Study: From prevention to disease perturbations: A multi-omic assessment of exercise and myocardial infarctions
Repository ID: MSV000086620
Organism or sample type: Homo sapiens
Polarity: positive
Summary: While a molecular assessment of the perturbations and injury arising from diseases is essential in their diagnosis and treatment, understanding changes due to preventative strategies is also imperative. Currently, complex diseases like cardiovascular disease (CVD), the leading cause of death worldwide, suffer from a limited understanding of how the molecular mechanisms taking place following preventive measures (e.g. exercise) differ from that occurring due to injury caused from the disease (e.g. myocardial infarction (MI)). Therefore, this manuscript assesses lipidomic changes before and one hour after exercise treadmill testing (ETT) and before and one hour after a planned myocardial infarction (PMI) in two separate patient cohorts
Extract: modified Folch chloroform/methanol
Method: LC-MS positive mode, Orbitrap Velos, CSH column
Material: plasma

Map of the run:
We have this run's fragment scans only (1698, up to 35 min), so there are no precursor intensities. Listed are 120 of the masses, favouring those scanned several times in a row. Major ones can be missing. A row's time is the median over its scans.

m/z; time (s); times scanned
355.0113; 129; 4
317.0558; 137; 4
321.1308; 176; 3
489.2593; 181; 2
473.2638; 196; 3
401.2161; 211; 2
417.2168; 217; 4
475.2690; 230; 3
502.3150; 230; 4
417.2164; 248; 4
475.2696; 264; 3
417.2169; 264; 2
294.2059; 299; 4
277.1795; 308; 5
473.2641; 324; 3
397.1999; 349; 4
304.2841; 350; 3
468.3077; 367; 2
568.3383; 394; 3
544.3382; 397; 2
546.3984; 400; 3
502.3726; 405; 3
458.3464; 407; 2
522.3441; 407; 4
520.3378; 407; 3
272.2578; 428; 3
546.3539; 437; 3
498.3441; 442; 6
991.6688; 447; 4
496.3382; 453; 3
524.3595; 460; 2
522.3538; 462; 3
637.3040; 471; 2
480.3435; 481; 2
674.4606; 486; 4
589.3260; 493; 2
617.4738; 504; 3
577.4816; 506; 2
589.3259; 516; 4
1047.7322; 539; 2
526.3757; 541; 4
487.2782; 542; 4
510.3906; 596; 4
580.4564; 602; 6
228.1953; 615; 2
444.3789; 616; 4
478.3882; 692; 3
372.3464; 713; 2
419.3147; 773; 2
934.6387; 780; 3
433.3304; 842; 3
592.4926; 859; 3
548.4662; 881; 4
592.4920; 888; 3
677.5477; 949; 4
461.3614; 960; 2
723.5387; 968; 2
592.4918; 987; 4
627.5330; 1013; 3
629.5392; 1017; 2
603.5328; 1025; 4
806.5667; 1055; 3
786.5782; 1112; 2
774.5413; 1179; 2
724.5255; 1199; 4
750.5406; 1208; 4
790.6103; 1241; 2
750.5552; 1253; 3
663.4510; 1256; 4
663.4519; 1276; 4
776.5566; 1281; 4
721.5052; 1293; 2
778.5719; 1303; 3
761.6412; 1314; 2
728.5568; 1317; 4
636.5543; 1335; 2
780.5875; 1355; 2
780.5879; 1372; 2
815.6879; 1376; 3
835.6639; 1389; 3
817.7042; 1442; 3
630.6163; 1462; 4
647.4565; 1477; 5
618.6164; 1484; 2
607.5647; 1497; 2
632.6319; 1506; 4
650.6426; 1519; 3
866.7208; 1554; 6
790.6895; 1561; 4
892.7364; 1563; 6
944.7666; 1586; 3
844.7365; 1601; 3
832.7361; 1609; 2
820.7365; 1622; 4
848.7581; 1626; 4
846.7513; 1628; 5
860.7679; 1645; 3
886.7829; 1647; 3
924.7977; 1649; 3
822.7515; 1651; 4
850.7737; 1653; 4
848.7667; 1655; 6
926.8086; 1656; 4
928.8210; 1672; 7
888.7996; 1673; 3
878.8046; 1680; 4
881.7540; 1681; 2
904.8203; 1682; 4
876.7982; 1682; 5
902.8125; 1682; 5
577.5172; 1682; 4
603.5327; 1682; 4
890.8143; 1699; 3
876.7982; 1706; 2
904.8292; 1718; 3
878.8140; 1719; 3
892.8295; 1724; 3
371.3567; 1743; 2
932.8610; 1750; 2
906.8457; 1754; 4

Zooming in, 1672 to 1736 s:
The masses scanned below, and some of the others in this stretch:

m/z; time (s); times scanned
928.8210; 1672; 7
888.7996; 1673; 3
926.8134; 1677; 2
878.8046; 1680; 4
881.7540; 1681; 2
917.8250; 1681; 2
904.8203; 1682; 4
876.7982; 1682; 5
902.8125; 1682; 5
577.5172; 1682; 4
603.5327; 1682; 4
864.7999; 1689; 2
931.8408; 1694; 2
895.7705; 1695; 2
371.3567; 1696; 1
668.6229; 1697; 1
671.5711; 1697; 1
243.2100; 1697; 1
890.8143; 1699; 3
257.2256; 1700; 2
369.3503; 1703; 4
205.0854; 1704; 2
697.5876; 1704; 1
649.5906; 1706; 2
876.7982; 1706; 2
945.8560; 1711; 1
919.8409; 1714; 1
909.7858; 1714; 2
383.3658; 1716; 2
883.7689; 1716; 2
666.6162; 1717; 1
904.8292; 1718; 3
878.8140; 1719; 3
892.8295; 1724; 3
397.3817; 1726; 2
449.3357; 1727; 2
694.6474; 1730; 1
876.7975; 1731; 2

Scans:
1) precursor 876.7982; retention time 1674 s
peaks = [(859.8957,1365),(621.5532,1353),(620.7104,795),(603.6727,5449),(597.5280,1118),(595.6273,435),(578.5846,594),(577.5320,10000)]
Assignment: Tentative composition C55H106NO6+.

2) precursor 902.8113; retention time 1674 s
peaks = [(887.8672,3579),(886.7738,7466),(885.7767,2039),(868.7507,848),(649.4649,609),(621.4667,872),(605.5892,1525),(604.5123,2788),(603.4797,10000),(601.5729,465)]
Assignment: Tentative composition C57H108NO6+. This scan alone may not settle the call. Much of the strong signal is not assigned to this ion.

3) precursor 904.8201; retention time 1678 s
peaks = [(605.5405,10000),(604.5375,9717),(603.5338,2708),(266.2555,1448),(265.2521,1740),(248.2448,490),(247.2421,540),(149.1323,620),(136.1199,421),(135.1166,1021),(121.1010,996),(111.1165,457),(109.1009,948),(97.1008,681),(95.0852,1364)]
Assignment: Tentative composition C57H108NO6+. What was isolated is the M+2 isotope of that ion.

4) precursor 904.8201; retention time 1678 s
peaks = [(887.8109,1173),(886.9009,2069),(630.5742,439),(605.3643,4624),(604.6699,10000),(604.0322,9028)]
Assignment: Tentative composition C57H108NO6+. What was isolated is the M+2 isotope of that ion.

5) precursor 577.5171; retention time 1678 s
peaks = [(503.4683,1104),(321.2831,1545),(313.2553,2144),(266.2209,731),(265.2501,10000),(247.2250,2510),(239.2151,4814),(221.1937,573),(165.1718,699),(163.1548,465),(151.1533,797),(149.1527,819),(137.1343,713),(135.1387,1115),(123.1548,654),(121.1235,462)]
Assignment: Tentative composition C37H69O4+. This scan alone may not settle the call.

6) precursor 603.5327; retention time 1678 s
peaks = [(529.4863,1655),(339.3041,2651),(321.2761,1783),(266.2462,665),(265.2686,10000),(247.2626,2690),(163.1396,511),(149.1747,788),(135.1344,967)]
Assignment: Tentative composition C39H71O4+. Much of the strong signal is not assigned to this ion.

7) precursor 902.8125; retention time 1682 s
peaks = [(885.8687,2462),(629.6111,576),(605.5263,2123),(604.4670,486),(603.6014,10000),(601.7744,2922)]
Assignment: Tentative composition C57H108NO6+.

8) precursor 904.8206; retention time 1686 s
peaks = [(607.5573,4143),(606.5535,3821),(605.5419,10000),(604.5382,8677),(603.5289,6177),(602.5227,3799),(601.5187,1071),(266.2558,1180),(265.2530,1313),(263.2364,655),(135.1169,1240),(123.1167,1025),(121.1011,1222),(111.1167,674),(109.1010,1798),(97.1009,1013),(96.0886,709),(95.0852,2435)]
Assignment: Tentative composition C57H108NO6+. What was isolated is the M+2 isotope of that ion.

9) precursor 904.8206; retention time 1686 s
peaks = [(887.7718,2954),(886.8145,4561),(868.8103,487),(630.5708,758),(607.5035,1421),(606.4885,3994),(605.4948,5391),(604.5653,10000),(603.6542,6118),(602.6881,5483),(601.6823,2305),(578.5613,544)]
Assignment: Tentative composition C57H108NO6+. What was isolated is the M+2 isotope of that ion.

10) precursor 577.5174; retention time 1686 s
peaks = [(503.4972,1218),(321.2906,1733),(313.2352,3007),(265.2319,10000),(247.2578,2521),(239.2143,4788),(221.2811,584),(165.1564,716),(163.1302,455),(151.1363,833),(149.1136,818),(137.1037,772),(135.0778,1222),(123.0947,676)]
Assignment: Ion formula C37H69O4+; adduct and structure open. This scan alone may not settle the call.

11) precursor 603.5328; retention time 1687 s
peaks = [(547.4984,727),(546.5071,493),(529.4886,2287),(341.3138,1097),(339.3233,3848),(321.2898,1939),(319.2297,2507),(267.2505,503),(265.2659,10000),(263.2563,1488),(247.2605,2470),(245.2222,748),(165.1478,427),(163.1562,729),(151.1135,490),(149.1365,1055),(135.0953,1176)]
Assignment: Ion formula C39H71O4+; adduct and structure open. This scan alone may not settle the call. Much of the strong signal is not assigned to this ion.

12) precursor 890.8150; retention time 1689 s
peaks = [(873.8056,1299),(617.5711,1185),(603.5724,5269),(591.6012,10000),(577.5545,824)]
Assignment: Tentative composition C56H108NO6+. This scan alone may not settle the call. Much of the strong signal is not assigned to this ion.

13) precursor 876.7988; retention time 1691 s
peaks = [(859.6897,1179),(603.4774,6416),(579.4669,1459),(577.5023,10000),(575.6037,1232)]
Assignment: Tentative composition C55H106NO6+. This scan alone may not settle the call.

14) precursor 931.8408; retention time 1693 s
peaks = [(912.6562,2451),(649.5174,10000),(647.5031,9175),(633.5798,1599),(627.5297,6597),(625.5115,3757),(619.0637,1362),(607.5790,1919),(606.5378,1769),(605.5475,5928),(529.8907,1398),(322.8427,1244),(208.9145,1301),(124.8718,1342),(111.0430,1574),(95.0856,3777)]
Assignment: Tentative composition C58H111N2O6+. This ion alone may not settle the call.

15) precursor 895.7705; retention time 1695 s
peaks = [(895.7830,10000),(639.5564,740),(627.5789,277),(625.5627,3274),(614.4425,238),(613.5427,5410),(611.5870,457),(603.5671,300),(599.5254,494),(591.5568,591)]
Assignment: Ion formula C56H104NaO6+; adduct and structure open. This scan alone may not settle the call.

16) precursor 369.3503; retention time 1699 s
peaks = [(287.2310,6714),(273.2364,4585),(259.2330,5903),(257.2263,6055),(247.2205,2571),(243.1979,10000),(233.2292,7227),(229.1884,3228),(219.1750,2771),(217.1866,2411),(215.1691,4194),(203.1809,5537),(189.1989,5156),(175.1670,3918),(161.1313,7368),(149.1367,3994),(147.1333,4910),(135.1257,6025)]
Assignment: Tentative composition C27H45+. This scan alone may not settle the call. Much of the strong signal is not assigned to this ion.

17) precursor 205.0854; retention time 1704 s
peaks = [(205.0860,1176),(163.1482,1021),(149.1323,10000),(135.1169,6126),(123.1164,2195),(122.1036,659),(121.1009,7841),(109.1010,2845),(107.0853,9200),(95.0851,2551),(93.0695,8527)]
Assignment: Ion formula C12H13O3+; adduct and structure open.
Peak assignments: 93.0695: C7H9+ | 107.0853: C8H11+ | 121.1009: C9H13+ | 205.0860: precursor

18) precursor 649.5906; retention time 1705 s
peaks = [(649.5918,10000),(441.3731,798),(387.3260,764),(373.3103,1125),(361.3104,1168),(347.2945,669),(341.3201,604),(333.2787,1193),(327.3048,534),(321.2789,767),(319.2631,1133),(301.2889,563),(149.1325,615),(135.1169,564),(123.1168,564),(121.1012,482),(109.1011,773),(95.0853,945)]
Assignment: A weak lead: CE 18:2, C45H76O2, [M+H]+.
Peak assignments: 95.0853: C7H11+ | 109.1011: C8H13+ | 121.1012: C9H13+ | 123.1168: C9H15+ | 135.1169: C10H15+ | 149.1325: C11H17+ | 301.2889: C22H37+ | 319.2631: C21H35O2+ | 321.2789: C21H37O2+ | 327.3048: C24H39+ | 333.2787: C22H37O2+ | 341.3201: C25H41+ | 347.2945: C23H39O2+ | 361.3104: C24H41O2+ | 373.3103: C25H41O2+ | 387.3260: C26H43O2+ | 441.3731: C30H49O2+ | 649.5918: precursor

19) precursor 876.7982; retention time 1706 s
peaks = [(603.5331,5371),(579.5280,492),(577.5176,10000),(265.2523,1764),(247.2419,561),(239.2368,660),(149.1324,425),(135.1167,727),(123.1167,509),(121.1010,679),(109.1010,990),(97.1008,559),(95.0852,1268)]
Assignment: Lipid: TG 52:2 (C55H102O6, [M+NH4]+).
Peak assignments: 95.0852: C7H11+ | 97.1008: C7H13+ | 109.1010: C8H13+ | 121.1010: C9H13+ | 123.1167: C9H15+ | 135.1167: C10H15+ | 149.1324: C11H17+ | 239.2368: C16H31O+ | 247.2419: C18H31+ | 265.2523: C18H33O+ | 577.5176: C37H69O4+ | 603.5331: C39H71O4+

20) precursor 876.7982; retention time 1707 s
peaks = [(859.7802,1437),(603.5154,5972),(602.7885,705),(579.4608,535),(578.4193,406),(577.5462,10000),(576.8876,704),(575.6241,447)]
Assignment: Ion formula C55H106NO6+; adduct and structure open. This scan alone may not settle the call.

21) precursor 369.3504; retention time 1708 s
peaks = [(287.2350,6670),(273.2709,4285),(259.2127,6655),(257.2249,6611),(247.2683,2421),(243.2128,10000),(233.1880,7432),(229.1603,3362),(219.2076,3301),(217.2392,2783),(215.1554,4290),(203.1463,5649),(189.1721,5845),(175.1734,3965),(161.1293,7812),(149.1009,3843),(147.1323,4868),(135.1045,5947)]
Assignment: Tentative composition C27H45+. This scan alone may not settle the call. Much of the strong signal is not assigned to this ion.

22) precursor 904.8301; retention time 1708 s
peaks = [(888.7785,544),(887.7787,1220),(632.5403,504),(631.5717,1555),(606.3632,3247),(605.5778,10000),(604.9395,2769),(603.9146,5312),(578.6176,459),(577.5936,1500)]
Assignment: Tentative composition C57H110NO6+.

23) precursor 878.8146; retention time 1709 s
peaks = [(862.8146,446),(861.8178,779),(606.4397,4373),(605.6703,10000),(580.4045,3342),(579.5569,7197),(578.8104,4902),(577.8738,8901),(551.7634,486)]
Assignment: Tentative composition C55H108NO6+.

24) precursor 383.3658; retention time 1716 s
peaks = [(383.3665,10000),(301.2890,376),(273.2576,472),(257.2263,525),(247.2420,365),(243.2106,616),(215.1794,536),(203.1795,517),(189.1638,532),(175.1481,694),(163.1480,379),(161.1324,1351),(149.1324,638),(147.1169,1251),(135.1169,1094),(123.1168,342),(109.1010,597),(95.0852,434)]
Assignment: Ion formula C28H47+; adduct and structure open. Likely class: Steroids and steroid derivatives.
Peak assignments: 95.0852: C7H11+ | 109.1010: C8H13+ | 123.1168: C9H15+ | 135.1169: C10H15+ | 147.1169: C11H15+ | 149.1324: C11H17+ | 161.1324: C12H17+ | 163.1480: C12H19+ | 175.1481: C13H19+ | 189.1638: C14H21+ | 203.1795: C15H23+ | 215.1794: C16H23+ | 243.2106: C18H27+ | 247.2420: C18H31+ | 257.2263: C19H29+ | 273.2576: C20H33+ | 301.2890: C22H37+ | 383.3665: precursor

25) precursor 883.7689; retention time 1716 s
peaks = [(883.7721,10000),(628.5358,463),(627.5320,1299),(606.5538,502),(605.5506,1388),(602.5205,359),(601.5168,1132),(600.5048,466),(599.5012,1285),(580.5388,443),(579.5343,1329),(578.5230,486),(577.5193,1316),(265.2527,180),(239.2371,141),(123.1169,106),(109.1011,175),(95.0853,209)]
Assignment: C55H104NaO6+; most likely C55H104O6 as [M+Na]+. No structure assigned. Likely class: Glycerolipids.
Peak assignments: 95.0853: C7H11+ | 109.1011: C8H13+ | 123.1169: C9H15+ | 239.2371: C16H31O+ | 265.2527: C18H33O+ | 577.5193: C37H69O4+ | 579.5343: C37H71O4+ | 599.5012: C37H68NaO4+ | 605.5506: C39H73O4+ | 627.5320: C39H72NaO4+ | 883.7721: precursor

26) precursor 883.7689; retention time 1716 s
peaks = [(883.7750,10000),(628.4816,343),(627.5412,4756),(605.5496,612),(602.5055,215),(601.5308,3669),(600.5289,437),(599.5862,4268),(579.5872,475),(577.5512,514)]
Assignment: Ion formula C55H104NaO6+; adduct and structure open. This scan alone may not settle the call. Much of the strong signal is not assigned to this ion.

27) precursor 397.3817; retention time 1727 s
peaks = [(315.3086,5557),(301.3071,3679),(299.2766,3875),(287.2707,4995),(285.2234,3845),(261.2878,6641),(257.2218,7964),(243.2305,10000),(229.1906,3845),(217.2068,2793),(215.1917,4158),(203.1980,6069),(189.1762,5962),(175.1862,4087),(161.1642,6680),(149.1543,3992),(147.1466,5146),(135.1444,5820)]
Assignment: Tentative composition C29H49+. This scan alone may not settle the call. Much of the strong signal is not assigned to this ion.

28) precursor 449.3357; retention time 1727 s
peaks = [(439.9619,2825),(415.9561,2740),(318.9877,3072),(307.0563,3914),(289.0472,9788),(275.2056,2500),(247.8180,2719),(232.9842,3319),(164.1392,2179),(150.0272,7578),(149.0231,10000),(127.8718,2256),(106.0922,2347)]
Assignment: Tentative composition C26H45N2O4+. This scan alone may not settle the call.

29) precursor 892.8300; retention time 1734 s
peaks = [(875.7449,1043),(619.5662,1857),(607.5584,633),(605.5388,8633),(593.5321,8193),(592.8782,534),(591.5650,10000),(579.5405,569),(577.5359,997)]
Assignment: Ion formula C56H110NO6+; adduct and structure open.

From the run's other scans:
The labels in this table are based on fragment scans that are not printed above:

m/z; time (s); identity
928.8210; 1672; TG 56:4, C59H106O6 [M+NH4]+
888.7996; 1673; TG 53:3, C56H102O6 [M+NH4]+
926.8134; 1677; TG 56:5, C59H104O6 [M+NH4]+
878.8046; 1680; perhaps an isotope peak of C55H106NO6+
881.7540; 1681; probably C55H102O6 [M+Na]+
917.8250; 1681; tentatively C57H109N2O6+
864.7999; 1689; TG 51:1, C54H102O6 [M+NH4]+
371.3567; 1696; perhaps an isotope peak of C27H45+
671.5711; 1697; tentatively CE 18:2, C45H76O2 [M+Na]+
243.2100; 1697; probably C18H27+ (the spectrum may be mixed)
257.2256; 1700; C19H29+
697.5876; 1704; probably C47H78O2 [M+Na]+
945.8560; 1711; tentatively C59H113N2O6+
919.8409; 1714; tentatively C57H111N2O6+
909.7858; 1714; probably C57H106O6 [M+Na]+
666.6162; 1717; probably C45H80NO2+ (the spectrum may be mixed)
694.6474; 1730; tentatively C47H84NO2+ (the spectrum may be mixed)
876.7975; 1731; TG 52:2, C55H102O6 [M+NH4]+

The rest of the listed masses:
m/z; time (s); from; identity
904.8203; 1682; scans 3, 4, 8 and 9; perhaps an isotope peak of C57H108NO6+
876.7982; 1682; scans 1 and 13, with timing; probably [M+NH4]+ of the molecule that gives 881.7540 (C55H102O6)
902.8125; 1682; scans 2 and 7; tentatively C57H108NO6+ (the spectrum may be mixed)
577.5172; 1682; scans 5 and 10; tentatively C37H69O4+
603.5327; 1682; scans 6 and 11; tentatively C39H71O4+ (the spectrum may be mixed)
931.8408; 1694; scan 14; tentatively C58H111N2O6+
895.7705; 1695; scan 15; probably C56H104NaO6+
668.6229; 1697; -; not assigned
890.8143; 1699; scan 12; tentatively C56H108NO6+ (the spectrum may be mixed)
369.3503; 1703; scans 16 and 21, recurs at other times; tentatively C27H45+ (the spectrum may be mixed) (perhaps background, or a peak's tail)
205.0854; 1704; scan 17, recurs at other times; C12H13O3+ (perhaps background, or a peak's tail)
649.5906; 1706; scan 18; tentatively CE 18:2, C45H76O2 [M+H]+
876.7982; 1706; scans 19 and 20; TG 52:2, C55H102O6 [M+NH4]+
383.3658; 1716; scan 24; C28H47+
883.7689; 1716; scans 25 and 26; probably C55H104O6 [M+Na]+
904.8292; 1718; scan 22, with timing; probably [M+NH4]+ of the molecule that gives 909.7858 (C57H106O6)
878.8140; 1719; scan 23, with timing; probably [M+NH4]+ of the molecule that gives 883.7689 (C55H104O6)
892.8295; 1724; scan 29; probably C56H110NO6+
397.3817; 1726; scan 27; tentatively C29H49+ (the spectrum may be mixed)
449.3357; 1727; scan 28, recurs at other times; tentatively C26H45N2O4+ (perhaps background, or a peak's tail)

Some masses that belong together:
- At 1681 s, 2 masses probably come from one molecule, C55H102O6: 881.7540 [M+Na]+ and 876.7982 [M+NH4]+.
- At 1714 s, 2 masses probably come from one molecule, C57H106O6: 909.7858 [M+Na]+ and 904.8292 [M+NH4]+.
- At 1716 s, 2 masses probably come from one molecule, C55H104O6: 883.7689 [M+Na]+ and 878.8140 [M+NH4]+.